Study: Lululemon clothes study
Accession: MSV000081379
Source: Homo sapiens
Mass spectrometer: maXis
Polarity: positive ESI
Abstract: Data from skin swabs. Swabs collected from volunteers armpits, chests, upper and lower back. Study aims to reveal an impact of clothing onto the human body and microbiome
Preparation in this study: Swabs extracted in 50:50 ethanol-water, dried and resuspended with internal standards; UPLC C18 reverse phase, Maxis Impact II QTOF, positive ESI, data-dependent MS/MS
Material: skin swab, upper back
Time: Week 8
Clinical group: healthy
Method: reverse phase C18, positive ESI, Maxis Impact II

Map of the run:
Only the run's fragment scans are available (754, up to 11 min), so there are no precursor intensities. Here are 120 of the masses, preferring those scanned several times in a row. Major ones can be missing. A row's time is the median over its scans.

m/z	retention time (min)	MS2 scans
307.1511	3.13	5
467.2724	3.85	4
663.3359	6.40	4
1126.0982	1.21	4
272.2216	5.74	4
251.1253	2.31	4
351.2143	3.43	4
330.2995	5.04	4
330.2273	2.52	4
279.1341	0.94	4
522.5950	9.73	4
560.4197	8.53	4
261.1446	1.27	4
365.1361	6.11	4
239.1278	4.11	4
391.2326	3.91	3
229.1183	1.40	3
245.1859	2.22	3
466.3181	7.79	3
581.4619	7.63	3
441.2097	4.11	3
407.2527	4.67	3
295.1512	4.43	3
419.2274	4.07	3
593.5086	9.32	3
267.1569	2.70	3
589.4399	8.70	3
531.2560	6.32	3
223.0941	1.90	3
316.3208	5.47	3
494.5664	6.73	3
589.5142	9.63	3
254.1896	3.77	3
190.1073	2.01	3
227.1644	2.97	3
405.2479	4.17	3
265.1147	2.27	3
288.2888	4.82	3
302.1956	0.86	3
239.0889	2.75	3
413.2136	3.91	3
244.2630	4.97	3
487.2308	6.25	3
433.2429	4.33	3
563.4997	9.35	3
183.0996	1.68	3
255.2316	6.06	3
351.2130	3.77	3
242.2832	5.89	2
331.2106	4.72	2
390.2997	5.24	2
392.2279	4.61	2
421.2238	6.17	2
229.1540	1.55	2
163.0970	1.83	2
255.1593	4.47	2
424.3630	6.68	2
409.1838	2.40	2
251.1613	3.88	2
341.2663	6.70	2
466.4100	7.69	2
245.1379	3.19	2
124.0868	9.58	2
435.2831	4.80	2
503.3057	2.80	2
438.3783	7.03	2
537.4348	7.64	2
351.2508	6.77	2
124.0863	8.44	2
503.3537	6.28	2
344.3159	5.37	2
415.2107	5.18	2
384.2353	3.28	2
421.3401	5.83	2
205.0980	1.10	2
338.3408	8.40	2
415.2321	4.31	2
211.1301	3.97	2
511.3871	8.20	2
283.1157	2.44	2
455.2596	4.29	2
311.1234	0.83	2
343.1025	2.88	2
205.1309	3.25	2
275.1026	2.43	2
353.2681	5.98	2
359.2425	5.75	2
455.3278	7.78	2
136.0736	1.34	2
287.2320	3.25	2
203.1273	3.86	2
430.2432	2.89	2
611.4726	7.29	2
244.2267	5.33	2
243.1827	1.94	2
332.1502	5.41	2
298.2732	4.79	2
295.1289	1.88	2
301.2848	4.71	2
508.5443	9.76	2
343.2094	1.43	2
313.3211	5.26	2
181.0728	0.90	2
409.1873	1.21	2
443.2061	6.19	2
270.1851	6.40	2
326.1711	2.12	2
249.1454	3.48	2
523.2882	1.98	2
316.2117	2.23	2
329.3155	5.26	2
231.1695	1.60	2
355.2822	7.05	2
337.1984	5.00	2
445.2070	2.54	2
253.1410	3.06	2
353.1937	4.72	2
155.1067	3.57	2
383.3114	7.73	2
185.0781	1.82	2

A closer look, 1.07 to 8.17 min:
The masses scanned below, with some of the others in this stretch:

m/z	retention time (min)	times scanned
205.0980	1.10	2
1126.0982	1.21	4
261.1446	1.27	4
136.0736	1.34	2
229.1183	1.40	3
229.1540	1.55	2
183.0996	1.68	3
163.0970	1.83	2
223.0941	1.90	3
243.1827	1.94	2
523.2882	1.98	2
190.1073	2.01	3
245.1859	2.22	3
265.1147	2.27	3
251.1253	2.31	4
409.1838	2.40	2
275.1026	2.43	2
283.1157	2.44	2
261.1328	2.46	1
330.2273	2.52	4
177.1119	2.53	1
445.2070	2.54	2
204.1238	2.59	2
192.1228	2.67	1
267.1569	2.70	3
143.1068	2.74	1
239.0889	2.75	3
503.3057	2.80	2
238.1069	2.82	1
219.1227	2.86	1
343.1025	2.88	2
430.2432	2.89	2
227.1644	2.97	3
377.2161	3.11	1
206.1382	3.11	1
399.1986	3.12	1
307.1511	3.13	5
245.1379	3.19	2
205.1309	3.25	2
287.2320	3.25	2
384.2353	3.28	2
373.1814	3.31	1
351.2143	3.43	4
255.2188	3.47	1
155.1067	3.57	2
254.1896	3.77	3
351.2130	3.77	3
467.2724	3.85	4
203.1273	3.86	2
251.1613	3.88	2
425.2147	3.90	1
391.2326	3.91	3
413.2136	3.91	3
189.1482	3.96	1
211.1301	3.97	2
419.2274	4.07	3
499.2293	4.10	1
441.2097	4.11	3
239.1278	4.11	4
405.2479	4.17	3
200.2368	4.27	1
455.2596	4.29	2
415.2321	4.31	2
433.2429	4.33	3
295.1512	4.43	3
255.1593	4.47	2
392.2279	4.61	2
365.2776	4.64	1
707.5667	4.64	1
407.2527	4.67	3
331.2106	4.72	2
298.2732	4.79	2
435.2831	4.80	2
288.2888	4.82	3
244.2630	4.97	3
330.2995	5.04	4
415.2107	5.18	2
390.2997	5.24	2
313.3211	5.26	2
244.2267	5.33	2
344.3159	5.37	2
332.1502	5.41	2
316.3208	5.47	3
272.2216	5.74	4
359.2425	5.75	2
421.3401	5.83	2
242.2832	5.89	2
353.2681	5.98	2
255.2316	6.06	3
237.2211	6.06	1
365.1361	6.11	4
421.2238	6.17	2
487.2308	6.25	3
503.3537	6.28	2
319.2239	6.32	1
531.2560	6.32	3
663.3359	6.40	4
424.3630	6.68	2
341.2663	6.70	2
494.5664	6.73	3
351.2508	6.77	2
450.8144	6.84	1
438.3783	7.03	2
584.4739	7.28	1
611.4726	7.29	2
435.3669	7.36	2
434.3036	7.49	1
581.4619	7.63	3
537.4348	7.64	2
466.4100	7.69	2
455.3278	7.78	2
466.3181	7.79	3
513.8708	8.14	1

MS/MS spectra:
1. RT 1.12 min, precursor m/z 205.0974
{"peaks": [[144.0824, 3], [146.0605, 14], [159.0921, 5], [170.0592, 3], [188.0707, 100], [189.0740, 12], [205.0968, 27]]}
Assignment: Neutral formula C11H12N2O2 ([M+H]+); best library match Tryptophan, SMILES NC(Cc1c[nH]c2ccccc12)C(=O)O. The spectrum does not separate it from O=C(O)CNCc1c[nH]c2ccccc12. (Indoles and derivatives).
Peak formulas, by exact mass: 144.0824: C10H10N+ loss of CH3NO2; 146.0605: C9H8NO+ loss of C2H5NO; 159.0921: C10H11N2+ loss of CH2O2; 170.0592: C11H8NO+ loss of H2O + NH3; 188.0707: C11H10NO2+ loss of NH3; 205.0968: precursor

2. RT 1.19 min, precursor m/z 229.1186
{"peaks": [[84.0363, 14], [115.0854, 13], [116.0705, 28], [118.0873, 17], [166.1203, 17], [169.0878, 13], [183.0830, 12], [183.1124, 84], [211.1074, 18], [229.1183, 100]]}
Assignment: C10H17N2O4+; most likely C10H16N2O4 as [M+H]+. No structure assigned. (p = 0.85). Likely class: Carboxylic acids and derivatives.
Possible structures for C10H16N2O4 [M+H]+ (probability): Pyroglutamylvaline, CC(C)C(NC(=O)C1CCC(=O)N1)C(=O)O 29%; 3-(3,6-dioxo-5-propan-2-ylpiperazin-2-yl)propanoic acid, CC(C)C1NC(=O)C(CCC(=O)O)NC1=O 11%; something else 60%
Peak formulas, by exact mass: 115.0854: C5H11N2O+; 116.0705: C5H10NO2+; 118.0873: C5H12NO2+; 169.0878: C9H13O3+ loss of CH4N2O; 183.1124: C9H15N2O2+ loss of CH2O2; 211.1074: C10H15N2O3+ loss of H2O; 229.1183: precursor

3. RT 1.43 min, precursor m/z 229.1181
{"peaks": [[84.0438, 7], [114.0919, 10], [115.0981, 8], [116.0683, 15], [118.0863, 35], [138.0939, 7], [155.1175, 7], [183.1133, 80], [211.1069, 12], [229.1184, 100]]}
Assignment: C10H17N2O4+; most likely C10H16N2O4 as [M+H]+. No structure assigned. (p = 0.85). Likely class: Carboxylic acids and derivatives.
Possible structures for C10H16N2O4 [M+H]+ (probability): Pyroglutamylvaline, CC(C)C(NC(=O)C1CCC(=O)N1)C(=O)O 26%; Hydroxyprolyl-Proline, O=C(O)C1CCCN1C(=O)C1CC(O)CN1 4%; something else 70%
Peak formulas, by exact mass: 84.0438: C4H6NO+; 114.0919: C6H12NO+; 118.0863: C5H12NO2+; 155.1175: C8H15N2O+ loss of C2H2O3; 183.1133: C9H15N2O2+ loss of CH2O2; 211.1069: C10H15N2O3+ loss of H2O; 229.1184: precursor

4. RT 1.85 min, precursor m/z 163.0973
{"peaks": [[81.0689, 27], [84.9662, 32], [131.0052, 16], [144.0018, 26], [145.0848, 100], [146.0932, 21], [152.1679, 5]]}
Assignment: C7H15O4+; most likely C7H14O4 as [M+H]+. No structure assigned. (p = 0.92).
Possible structures for C7H14O4 [M+H]+ (probability): 1-butyrylglycerol, CCCC(=O)OCC(O)CO 19%; 5-hydroxy-4,4-bis(hydroxymethyl)pentan-2-one, CC(=O)CC(CO)(CO)CO 9%; 2,3-dihydroxypropyl 2-methylpropanoate, CC(C)C(=O)OCC(O)CO 5%; something else 67%
Peak formulas, by exact mass: 81.0689: C6H9+; 145.0848: C7H13O3+ loss of H2O

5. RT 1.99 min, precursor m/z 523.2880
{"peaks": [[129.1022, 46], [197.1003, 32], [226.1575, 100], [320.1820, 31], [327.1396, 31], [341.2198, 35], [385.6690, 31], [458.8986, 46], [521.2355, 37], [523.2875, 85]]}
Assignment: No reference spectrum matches. No formula scored well.

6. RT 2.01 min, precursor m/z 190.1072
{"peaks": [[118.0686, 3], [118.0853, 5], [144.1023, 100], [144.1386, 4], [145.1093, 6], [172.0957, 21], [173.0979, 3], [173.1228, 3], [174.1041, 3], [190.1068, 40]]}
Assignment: The ion is C8H16NO4+. (p = 1.00). Likely class: Carboxylic acids and derivatives.
Peak formulas, by exact mass: 118.0853: C5H12NO2+ loss of C3H4O2; 144.1023: C7H14NO2+ loss of CH2O2; 172.0957: C8H14NO3+ loss of H2O; 190.1068: precursor

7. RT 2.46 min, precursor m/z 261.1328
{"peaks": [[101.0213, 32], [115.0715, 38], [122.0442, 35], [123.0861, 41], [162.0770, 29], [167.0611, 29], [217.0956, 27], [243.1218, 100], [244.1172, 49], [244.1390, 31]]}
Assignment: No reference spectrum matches. No formula scored well. Neutral losses: H2O to 243.1218.

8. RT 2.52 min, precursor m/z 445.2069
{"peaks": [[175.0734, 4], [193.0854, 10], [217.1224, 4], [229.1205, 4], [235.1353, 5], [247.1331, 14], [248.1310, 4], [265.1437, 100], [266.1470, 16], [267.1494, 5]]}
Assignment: [M+H]+ of C21H32O10; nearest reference CC(C=CC1(O)C2(C)COC1(C)CC(OC1OC(CO)C(O)C(O)C1O)C2)=CC(=O)O, or a close isomer. Class: Lipids and lipid-like molecules / Prenol lipids.
Peak formulas, by exact mass: 193.0854: C11H13O3+; 217.1224: C14H17O2+; 229.1205: C15H17O2+; 235.1353: C14H19O3+; 247.1331: C15H19O3+; 265.1437: C15H21O4+

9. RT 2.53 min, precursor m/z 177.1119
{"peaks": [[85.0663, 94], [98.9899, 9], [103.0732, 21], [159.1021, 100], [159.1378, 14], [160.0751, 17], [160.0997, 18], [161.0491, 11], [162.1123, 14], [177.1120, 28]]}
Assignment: C8H17O4+; most likely C8H16O4 as [M+H]+. No structure assigned. (p = 0.94).
Possible structures for C8H16O4 [M+H]+ (probability): 1,3-dihydroxypropan-2-yl 3-methylbutanoate, CC(C)CC(=O)OC(CO)CO 35%; pentanoic acid 2,3-dihydroxy-propyl ester, CCCCC(=O)OCC(O)CO 12%; 3-(3-methylbutyryl)-glycerol, CC(C)CC(=O)OCC(O)CO 5%; 2,3-dihydroxypropyl 2-methylbutanoate, CCC(C)C(=O)OCC(O)CO 4%; 1,3-dihydroxypropan-2-yl 2-methylbutanoate, CCC(C)C(=O)OC(CO)CO 4%; something else 40%
Peak formulas, by exact mass: 85.0663: C5H9O+ loss of C3H8O3; 159.1021: C8H15O3+ loss of H2O; 177.1120: precursor

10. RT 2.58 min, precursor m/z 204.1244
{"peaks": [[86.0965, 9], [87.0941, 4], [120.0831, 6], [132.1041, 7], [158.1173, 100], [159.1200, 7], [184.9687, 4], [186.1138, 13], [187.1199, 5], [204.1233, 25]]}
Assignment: The ion is C9H18NO4+. (p = 0.92). Likely class: Carboxylic acids and derivatives.
Peak formulas, by exact mass: 86.0965: C5H12N+; 158.1173: C8H16NO2+ loss of CH2O2; 186.1138: C9H16NO3+ loss of H2O; 204.1233: precursor

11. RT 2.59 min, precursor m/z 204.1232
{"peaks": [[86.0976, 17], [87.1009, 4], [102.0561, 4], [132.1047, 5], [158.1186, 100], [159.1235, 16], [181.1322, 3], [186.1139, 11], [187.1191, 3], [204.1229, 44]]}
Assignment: The ion is C9H18NO4+. (p = 0.92). Likely class: Carboxylic acids and derivatives.
Peak formulas, by exact mass: 86.0976: C5H12N+; 102.0561: C4H8NO2+; 158.1186: C8H16NO2+ loss of CH2O2; 186.1139: C9H16NO3+ loss of H2O; 204.1229: precursor

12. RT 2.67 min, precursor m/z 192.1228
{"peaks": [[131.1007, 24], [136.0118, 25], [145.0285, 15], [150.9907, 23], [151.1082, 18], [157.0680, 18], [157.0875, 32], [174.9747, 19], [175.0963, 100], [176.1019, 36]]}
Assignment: Best ion formula, uncertain: C8H18NO4+. Some main peaks are unassigned, so the spectrum may be mixed.

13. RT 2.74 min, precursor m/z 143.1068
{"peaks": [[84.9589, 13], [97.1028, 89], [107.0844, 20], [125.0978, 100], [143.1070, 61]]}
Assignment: C8H15O2+; most likely C8H14O2 as [M+H]+. No structure assigned. (p = 0.91).
Possible structures for C8H14O2 [M+H]+ (probability): CCCC1CCCC(=O)O1 15%; Octane-2,3-dione, CCCCCC(=O)C(C)=O 4%; gamma-Octanolactone, CCCCC1CCC(=O)O1 3%; something else 78%
Peak formulas, by exact mass: 97.1028: C7H13+ loss of CH2O2; 107.0844: C8H11+ loss of 2 H2O; 125.0978: C8H13O+ loss of H2O; 143.1070: precursor

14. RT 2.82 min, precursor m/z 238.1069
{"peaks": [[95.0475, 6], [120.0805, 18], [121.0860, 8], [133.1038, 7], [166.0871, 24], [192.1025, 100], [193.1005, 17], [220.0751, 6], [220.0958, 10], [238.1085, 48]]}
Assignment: The ion is C12H16NO4+. (p = 1.00). Likely class: Carboxylic acids and derivatives.
Peak formulas, by exact mass: 95.0475: C6H7O+; 120.0805: C8H10N+; 166.0871: C9H12NO2+ loss of C3H4O2; 192.1025: C11H14NO2+ loss of CH2O2; 220.0958: C12H14NO3+ loss of H2O; 238.1085: precursor

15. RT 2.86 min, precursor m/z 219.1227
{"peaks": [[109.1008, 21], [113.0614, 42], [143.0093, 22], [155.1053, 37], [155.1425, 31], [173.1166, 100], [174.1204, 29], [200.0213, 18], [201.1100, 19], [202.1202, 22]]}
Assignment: Best ion formula, uncertain: C10H19O5+. (p = 0.68).
Peak formulas, by exact mass: 109.1008: C8H13+; 113.0614: C6H9O2+; 155.1053: C9H15O2+ loss of CH2O2 + H2O; 173.1166: C9H17O3+ loss of CH2O2; 201.1100: C10H17O4+ loss of H2O

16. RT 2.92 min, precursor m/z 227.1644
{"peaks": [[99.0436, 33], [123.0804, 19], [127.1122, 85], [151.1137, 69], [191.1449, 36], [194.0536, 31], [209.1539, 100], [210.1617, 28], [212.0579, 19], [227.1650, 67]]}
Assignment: The ion is C13H23O3+. (p = 0.94).
Possible structures for C13H22O3 [M+H]+ (probability): 6,6-dimethyl-2,5,10-undecanetrione, CC(=O)CCCC(C)(C)C(=O)CCC(C)=O 11%; 2,2,6,6,8-pentamethyl-1,3-dioxaspiro[4.5]decan-7-one, CC1CCC2(COC(C)(C)O2)C(C)(C)C1=O 3%; Boscialin, CC(=O)C=CC1(O)C(C)CC(O)CC1(C)C 3%; something else 83%
Peak formulas, by exact mass: 99.0436: C5H7O2+; 123.0804: C8H11O+; 127.1122: C8H15O+; 151.1137: C10H15O+ loss of C3H8O2; 191.1449: C13H19O+ loss of 2 H2O; 209.1539: C13H21O2+ loss of H2O; 227.1650: precursor

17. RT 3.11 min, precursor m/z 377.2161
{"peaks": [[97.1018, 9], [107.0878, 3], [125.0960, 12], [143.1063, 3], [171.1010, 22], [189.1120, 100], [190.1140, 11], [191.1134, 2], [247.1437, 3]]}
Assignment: The ion is C18H33O8+. (p = 1.00). Likely class: Fatty Acyls.
Peak formulas, by exact mass: 97.1018: C7H13+; 125.0960: C8H13O+; 171.1010: C9H15O3+; 189.1120: C9H17O4+

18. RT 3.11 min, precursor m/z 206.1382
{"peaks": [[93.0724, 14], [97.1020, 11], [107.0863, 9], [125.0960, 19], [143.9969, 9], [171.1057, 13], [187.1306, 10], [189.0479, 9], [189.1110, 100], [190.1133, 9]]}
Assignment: [M+NH4]+ of C9H16O4; best candidate, uncertain: Azelaic acid, O=C(O)CCCCCCCC(=O)O. A better scan would help confirm this. (p = 0.70).
Possible structures for C9H16O4 [M+NH4]+ (probability): Azelaic acid, O=C(O)CCCCCCCC(=O)O 70%; Nonate, CCCCCC(CC(=O)O)C(=O)O 3%; something else 27%
Peak formulas, by exact mass: 97.1020: C7H13+; 107.0863: C8H11+; 125.0960: C8H13O+; 189.1110: C9H17O4+ loss of NH3

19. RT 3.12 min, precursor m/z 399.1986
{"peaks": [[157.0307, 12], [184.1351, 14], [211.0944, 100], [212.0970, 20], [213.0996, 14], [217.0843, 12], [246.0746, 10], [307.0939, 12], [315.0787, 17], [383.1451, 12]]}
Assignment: Appears at about the same time as scan 18, and together they fit one molecule, C9H16O4, as [M+NH4]+ there and [2M+Na]+ here. That would make the ion C18H32NaO8+.

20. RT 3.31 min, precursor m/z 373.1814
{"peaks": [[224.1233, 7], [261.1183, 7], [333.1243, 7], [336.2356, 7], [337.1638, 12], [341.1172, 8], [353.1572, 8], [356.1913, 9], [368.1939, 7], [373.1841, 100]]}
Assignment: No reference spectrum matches. No formula scored well. Neutral losses: 2 H2O to 337.1638.

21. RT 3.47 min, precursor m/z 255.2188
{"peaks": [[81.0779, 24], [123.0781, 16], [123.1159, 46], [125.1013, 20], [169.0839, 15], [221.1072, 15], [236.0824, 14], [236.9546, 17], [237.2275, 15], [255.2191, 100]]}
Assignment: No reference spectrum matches. No formula scored well.

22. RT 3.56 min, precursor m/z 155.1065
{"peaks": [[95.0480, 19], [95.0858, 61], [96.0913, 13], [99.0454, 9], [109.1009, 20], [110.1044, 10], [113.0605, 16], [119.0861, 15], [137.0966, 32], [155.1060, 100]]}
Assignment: The ion is C9H15O2+. (p = 1.00).
Peak formulas, by exact mass: 95.0480: C6H7O+ loss of C3H8O; 95.0858: C7H11+ loss of C2H4O2; 99.0454: C5H7O2+ loss of C4H8; 109.1009: C8H13+ loss of CH2O2; 113.0605: C6H9O2+ loss of C3H6; 119.0861: C9H11+ loss of 2 H2O; 137.0966: C9H13O+ loss of H2O; 155.1060: precursor

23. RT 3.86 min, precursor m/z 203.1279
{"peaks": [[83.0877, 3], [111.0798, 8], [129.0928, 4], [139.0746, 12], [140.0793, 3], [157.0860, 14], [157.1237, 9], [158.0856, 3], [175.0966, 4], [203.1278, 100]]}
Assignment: C10H19O4+; most likely C10H18O4 as [M+H]+. No structure assigned. (p = 0.95).
Possible structures for C10H18O4 [M+H]+ (probability): 8-ethoxy-8-oxooctanoic acid, CCOC(=O)CCCCCCC(=O)O 15%; something else 85%
Peak formulas, by exact mass: 111.0798: C7H11O+ loss of C3H8O3; 129.0928: C7H13O2+ loss of C3H6O2; 139.0746: C8H11O2+; 157.0860: C8H13O3+ loss of C2H6O; 157.1237: C9H17O2+ loss of CH2O2; 175.0966: C8H15O4+ loss of C2H4; 203.1278: precursor

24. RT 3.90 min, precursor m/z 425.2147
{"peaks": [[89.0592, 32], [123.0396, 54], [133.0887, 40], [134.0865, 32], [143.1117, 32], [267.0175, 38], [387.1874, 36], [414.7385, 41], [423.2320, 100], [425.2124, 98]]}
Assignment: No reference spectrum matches. No formula scored well. Small ions: 89.0592 C4H9O2+.

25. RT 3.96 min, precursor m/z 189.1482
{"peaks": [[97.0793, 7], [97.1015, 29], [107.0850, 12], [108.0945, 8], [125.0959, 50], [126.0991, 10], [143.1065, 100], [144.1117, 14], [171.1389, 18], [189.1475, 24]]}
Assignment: C10H21O3+; most likely C10H20O3 as [M+H]+. No structure assigned. (p = 0.97). Likely class: Fatty Acyls.
Possible structures for C10H20O3 [M+H]+ (probability): ethyl 8-hydroxyoctanoate, CCOC(=O)CCCCCCCO 44%; r-ethyl-3-hydroxyoctanoate, CCCCCC(O)CC(=O)OCC 3%; something else 53%
Peak formulas, by exact mass: 97.1015: C7H13+ loss of C3H8O3; 107.0850: C8H11+; 125.0959: C8H13O+; 143.1065: C8H15O2+ loss of C2H6O; 171.1389: C10H19O2+ loss of H2O; 189.1475: precursor

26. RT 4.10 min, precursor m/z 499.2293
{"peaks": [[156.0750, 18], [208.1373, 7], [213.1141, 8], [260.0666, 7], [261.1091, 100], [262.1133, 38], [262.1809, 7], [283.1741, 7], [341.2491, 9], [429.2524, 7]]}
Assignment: The ion is C26H36NaO8+. Another ion of the same compound would help confirm this. (p = 0.95).
Peak formulas, by exact mass: 213.1141: C11H17O4+; 261.1091: C13H18NaO4+; 283.1741: C12H27O7+

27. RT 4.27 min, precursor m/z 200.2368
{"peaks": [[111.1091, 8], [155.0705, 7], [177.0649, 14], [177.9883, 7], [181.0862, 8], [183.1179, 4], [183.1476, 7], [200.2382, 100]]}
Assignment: Best ion formula, uncertain: C13H30N+.

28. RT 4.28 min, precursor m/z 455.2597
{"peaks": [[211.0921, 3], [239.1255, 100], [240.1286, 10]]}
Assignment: The ion is C22H40NaO8+. (p = 0.98)

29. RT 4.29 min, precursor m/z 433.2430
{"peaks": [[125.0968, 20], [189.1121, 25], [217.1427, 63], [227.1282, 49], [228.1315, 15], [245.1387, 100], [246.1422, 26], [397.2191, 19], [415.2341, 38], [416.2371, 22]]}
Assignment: Best ion formula, uncertain: C21H37O9+.
Peak formulas, by exact mass: 125.0968: C8H13O+; 189.1121: C9H17O4+; 217.1427: C11H21O4+; 227.1282: C12H19O4+; 245.1387: C12H21O5+; 397.2191: C21H33O7+ loss of 2 H2O; 415.2341: C21H35O8+ loss of H2O

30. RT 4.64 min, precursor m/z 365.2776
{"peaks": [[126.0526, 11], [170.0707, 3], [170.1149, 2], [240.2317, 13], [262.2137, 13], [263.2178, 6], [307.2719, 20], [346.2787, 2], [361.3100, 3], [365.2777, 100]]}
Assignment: [M+Na]+ of C19H38N2O3; probably Lauramidopropyl betaine, CCCCCCCCCCCC(=O)NCCC[N+](C)(C)CC(=O)[O-] or a near isomer. (p = 0.87). Likely class: Carboxylic acids and derivatives.
Peak formulas, by exact mass: 126.0526: C4H9NNaO2+; 170.1149: C7H17NNaO2+; 240.2317: C15H30NO+; 365.2777: precursor

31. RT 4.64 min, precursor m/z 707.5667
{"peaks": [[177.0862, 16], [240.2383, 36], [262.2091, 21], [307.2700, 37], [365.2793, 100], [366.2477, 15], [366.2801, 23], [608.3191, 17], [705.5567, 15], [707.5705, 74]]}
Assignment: Appears at about the same time as scan 30, and together they fit one molecule, C19H38N2O3, as [M+Na]+ there and [2M+Na]+ here. So this ion is probably C38H76N4NaO6+.

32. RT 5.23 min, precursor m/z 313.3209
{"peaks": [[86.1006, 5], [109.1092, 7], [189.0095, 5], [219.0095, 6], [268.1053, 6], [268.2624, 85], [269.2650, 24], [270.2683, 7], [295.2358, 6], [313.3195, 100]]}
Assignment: C19H41N2O+; most likely C19H40N2O as [M+H]+. No structure assigned. (p = 0.91).
Possible structures for C19H40N2O [M+H]+ (probability): N-[3-(dimethylamino)propyl]tetradecanamide, CCCCCCCCCCCCCC(=O)NCCCN(C)C 20%; something else 80%
Peak formulas, by exact mass: 268.2624: C17H34NO+ loss of C2H7N; 313.3195: precursor

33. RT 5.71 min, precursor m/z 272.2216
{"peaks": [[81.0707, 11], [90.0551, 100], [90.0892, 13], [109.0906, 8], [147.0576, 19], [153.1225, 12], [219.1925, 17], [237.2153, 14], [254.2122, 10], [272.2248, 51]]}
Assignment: C15H30NO3+; most likely C15H29NO3 as [M+H]+. No structure assigned. (p = 0.96). Likely class: Carboxylic acids and derivatives.
Possible structures for C15H29NO3 [M+H]+ (probability): N-Dodecanoyl-N-methylglycine, CCCCCCCCCCCC(=O)N(C)CC(=O)O 19%; 2-(dodecanoylamino)propanoic acid, CCCCCCCCCCCC(=O)NC(C)C(=O)O 7%; something else 74%
Peak formulas, by exact mass: 81.0707: C6H9+; 90.0551: C3H8NO2+; 254.2122: C15H28NO2+ loss of H2O; 272.2248: precursor

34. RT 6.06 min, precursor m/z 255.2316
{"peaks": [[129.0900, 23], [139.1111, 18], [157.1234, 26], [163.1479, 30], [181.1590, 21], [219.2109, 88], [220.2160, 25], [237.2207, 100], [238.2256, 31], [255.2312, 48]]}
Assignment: The ion is C16H31O2+. (p = 1.00).
Peak formulas, by exact mass: 129.0900: C7H13O2+; 139.1111: C9H15O+; 157.1234: C9H17O2+ loss of C7H14; 181.1590: C12H21O+ loss of C4H10O; 219.2109: C16H27+ loss of 2 H2O; 237.2207: C16H29O+ loss of H2O; 255.2312: precursor

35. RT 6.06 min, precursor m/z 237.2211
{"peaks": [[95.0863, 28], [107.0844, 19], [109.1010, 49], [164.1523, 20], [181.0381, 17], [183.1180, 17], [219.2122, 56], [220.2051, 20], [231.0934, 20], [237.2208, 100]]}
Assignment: Best ion formula, uncertain: C16H29O+. (p = 0.87).
Peak formulas, by exact mass: 95.0863: C7H11+; 107.0844: C8H11+; 109.1010: C8H13+; 219.2122: C16H27+ loss of H2O; 237.2208: precursor

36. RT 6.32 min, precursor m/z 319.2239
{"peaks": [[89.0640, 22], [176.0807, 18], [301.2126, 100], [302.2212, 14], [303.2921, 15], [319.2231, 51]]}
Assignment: The ion is C18H32NaO3+. Another ion of the same compound would help confirm this. (p = 0.94).
Peak formulas, by exact mass: 301.2126: C18H30NaO2+ loss of H2O; 319.2231: precursor

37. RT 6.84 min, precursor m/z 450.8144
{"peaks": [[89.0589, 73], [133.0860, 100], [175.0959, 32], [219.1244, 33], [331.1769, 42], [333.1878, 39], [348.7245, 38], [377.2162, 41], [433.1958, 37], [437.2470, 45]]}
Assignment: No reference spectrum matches. No formula scored well. Small ions: 89.0589 C4H9O2+.

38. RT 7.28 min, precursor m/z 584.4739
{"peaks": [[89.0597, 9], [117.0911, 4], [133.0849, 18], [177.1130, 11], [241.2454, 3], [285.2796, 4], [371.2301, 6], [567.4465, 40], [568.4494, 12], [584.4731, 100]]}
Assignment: C30H66NO9+; most likely C30H62O9 as [M+NH4]+. No structure assigned. (p = 0.92). Likely class: Organooxygen compounds.
Possible structures for C30H62O9 [M+NH4]+ (probability): CCCCCCCCCCCCCCOCCOCCOCCOCCOCCOCCOCCOCCO 51%; something else 49%
Peak formulas, by exact mass: 89.0597: C4H9O2+; 117.0911: C6H13O2+; 133.0849: C6H13O3+; 177.1130: C8H17O4+; 285.2796: C18H37O2+; 371.2301: C16H35O9+; 567.4465: C30H63O9+ loss of NH3; 584.4731: precursor

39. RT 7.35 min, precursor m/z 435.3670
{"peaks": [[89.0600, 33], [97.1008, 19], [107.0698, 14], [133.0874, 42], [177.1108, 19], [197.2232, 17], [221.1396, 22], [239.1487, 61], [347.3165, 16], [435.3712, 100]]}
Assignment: C24H51O6+; most likely C24H50O6 as [M+H]+. No structure assigned. (p = 0.92). Likely class: Organooxygen compounds.
Possible structures for C24H50O6 [M+H]+ (probability): CCCCCCCCCCCCCCOCCOCCOCCOCCOCCO 47%; something else 53%
Peak formulas, by exact mass: 97.1008: C7H13+; 107.0698: C4H11O3+; 239.1487: C10H23O6+; 347.3165: C20H43O4+ loss of C4H8O2; 435.3712: precursor

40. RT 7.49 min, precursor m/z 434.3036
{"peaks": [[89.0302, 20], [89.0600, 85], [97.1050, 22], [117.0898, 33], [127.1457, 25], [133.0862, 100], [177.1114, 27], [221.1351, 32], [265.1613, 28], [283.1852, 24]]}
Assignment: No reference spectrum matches. No formula scored well. Small ions: 89.0600 C4H9O2+.

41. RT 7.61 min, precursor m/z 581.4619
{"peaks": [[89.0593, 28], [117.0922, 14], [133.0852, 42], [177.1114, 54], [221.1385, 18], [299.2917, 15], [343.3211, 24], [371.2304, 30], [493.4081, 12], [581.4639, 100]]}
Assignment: C31H65O9+; most likely C31H64O9 as [M+H]+. No structure assigned. (p = 0.92). Likely class: Organooxygen compounds.
Possible structures for C31H64O9 [M+H]+ (probability): CCCCCCCCCCCCCCCOCCOCCOCCOCCOCCOCCOCCOCCO 28%; something else 72%
Peak formulas, by exact mass: 117.0922: C6H13O2+; 299.2917: C19H39O2+; 343.3211: C21H43O3+; 371.2304: C16H35O9+; 493.4081: C27H57O7+ loss of C4H8O2; 581.4639: precursor

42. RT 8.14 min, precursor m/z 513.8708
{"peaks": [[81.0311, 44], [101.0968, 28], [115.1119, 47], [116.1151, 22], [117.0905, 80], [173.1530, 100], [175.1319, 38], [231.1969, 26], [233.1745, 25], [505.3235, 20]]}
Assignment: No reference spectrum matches. No formula scored well.

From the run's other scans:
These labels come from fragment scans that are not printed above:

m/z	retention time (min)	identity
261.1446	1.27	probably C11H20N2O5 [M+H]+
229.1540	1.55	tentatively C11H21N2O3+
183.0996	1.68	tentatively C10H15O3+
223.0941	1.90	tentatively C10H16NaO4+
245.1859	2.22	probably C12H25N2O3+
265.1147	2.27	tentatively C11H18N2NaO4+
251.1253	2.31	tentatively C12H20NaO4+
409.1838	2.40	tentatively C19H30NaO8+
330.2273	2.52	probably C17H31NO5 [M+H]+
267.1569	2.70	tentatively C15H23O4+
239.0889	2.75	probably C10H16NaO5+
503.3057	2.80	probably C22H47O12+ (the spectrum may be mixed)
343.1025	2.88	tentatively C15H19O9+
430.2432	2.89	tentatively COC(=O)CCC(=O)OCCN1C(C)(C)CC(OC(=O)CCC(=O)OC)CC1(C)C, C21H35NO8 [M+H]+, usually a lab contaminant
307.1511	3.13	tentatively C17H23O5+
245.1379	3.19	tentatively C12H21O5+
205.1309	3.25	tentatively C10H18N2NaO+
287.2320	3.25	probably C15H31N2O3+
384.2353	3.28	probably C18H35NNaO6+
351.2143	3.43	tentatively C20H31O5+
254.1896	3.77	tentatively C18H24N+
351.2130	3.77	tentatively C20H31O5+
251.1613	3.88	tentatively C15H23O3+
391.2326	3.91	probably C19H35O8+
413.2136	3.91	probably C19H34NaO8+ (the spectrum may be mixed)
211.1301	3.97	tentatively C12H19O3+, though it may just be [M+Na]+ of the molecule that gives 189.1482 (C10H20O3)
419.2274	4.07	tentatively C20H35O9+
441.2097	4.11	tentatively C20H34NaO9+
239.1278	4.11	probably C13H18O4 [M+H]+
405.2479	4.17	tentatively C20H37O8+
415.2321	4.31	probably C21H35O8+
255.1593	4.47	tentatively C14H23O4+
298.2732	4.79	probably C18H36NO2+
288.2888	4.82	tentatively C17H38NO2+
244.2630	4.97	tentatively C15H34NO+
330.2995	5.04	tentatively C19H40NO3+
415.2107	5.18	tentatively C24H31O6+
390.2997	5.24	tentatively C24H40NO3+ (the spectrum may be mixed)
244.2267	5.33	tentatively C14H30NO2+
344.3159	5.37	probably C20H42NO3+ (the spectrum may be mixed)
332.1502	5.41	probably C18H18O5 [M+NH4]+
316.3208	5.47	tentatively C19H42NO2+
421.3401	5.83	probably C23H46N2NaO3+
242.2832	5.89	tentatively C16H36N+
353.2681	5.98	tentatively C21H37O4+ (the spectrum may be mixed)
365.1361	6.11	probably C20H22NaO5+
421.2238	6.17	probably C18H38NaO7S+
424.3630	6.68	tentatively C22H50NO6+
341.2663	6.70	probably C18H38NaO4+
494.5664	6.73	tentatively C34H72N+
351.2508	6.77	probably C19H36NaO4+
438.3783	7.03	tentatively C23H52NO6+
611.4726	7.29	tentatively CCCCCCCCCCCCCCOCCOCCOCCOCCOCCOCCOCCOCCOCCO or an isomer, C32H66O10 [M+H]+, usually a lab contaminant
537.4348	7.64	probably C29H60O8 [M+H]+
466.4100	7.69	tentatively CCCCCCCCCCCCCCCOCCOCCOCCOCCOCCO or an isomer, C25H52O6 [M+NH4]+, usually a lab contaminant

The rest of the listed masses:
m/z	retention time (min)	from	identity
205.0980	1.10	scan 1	putatively Tryptophan or an isomer, C11H12N2O2 [M+H]+
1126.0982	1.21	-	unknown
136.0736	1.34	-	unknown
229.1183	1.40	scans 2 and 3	probably C10H16N2O4 [M+H]+
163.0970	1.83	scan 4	probably C7H14O4 [M+H]+
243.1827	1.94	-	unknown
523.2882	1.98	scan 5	unknown
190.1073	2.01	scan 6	C8H16NO4+
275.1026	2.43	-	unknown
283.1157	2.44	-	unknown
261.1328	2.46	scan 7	unknown
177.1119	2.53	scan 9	probably C8H16O4 [M+H]+
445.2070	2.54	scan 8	tentatively CC(C=CC1(O)C2(C)COC1(C)CC(OC1OC(CO)C(O)C(O)C1O)C2)=CC(=O)O or an isomer, C21H32O10 [M+H]+
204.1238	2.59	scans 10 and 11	C9H18NO4+
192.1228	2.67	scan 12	tentatively C8H18NO4+ (the spectrum may be mixed)
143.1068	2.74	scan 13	probably C8H14O2 [M+H]+
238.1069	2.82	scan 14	C12H16NO4+
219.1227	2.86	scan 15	tentatively C10H19O5+
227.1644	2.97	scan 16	C13H23O3+
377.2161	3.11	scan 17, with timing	probably [2M+H]+ of the molecule that gives 206.1382 (tentatively Azelaic acid)
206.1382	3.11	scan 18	tentatively Azelaic acid, C9H16O4 [M+NH4]+
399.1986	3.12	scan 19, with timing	probably [2M+Na]+ of the molecule that gives 206.1382 (tentatively Azelaic acid)
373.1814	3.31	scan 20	unknown
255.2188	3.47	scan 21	unknown
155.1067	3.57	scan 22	C9H15O2+
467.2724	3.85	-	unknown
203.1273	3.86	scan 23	probably C10H18O4 [M+H]+
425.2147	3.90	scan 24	unknown
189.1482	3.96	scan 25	probably C10H20O3 [M+H]+
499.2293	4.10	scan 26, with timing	probably [2M+Na]+ of the molecule that gives 239.1278 (C13H18O4)
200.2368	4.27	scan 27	tentatively C13H30N+
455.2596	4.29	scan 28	C22H40NaO8+
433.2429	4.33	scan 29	tentatively C21H37O9+
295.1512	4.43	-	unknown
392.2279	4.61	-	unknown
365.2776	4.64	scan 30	likely Lauramidopropyl betaine or an isomer, C19H38N2O3 [M+Na]+, usually a lab contaminant
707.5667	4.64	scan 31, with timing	probably [2M+Na]+ of the molecule that gives 365.2776 (likely Lauramidopropyl betaine or an isomer), usually a lab contaminant
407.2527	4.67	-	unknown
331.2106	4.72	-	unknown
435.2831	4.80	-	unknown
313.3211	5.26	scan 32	probably C19H40N2O [M+H]+
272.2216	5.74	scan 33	probably C15H29NO3 [M+H]+
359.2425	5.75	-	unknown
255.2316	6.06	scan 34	C16H31O2+
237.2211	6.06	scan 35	tentatively C16H29O+
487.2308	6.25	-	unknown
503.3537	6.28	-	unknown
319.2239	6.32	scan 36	probably C18H32NaO3+
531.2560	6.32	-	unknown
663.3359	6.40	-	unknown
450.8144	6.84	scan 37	unknown
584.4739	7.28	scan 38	probably C30H62O9 [M+NH4]+
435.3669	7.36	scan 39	probably C24H50O6 [M+H]+
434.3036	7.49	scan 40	unknown
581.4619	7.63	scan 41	probably C31H64O9 [M+H]+
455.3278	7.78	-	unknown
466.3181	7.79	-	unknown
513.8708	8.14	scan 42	unknown

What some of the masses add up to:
- At 3.11 min, 3 masses probably come from one molecule, tentatively Azelaic acid (C9H16O4): 206.1382 [M+NH4]+, 377.2161 [2M+H]+ and 399.1986 [2M+Na]+.
- At 4.11 min, 2 masses probably come from one molecule, C13H18O4: 239.1278 [M+H]+ and 499.2293 [2M+Na]+.
- At 4.64 min, 2 masses probably come from one molecule, likely Lauramidopropyl betaine or an isomer (C19H38N2O3), usually a lab contaminant: 365.2776 [M+Na]+ and 707.5667 [2M+Na]+.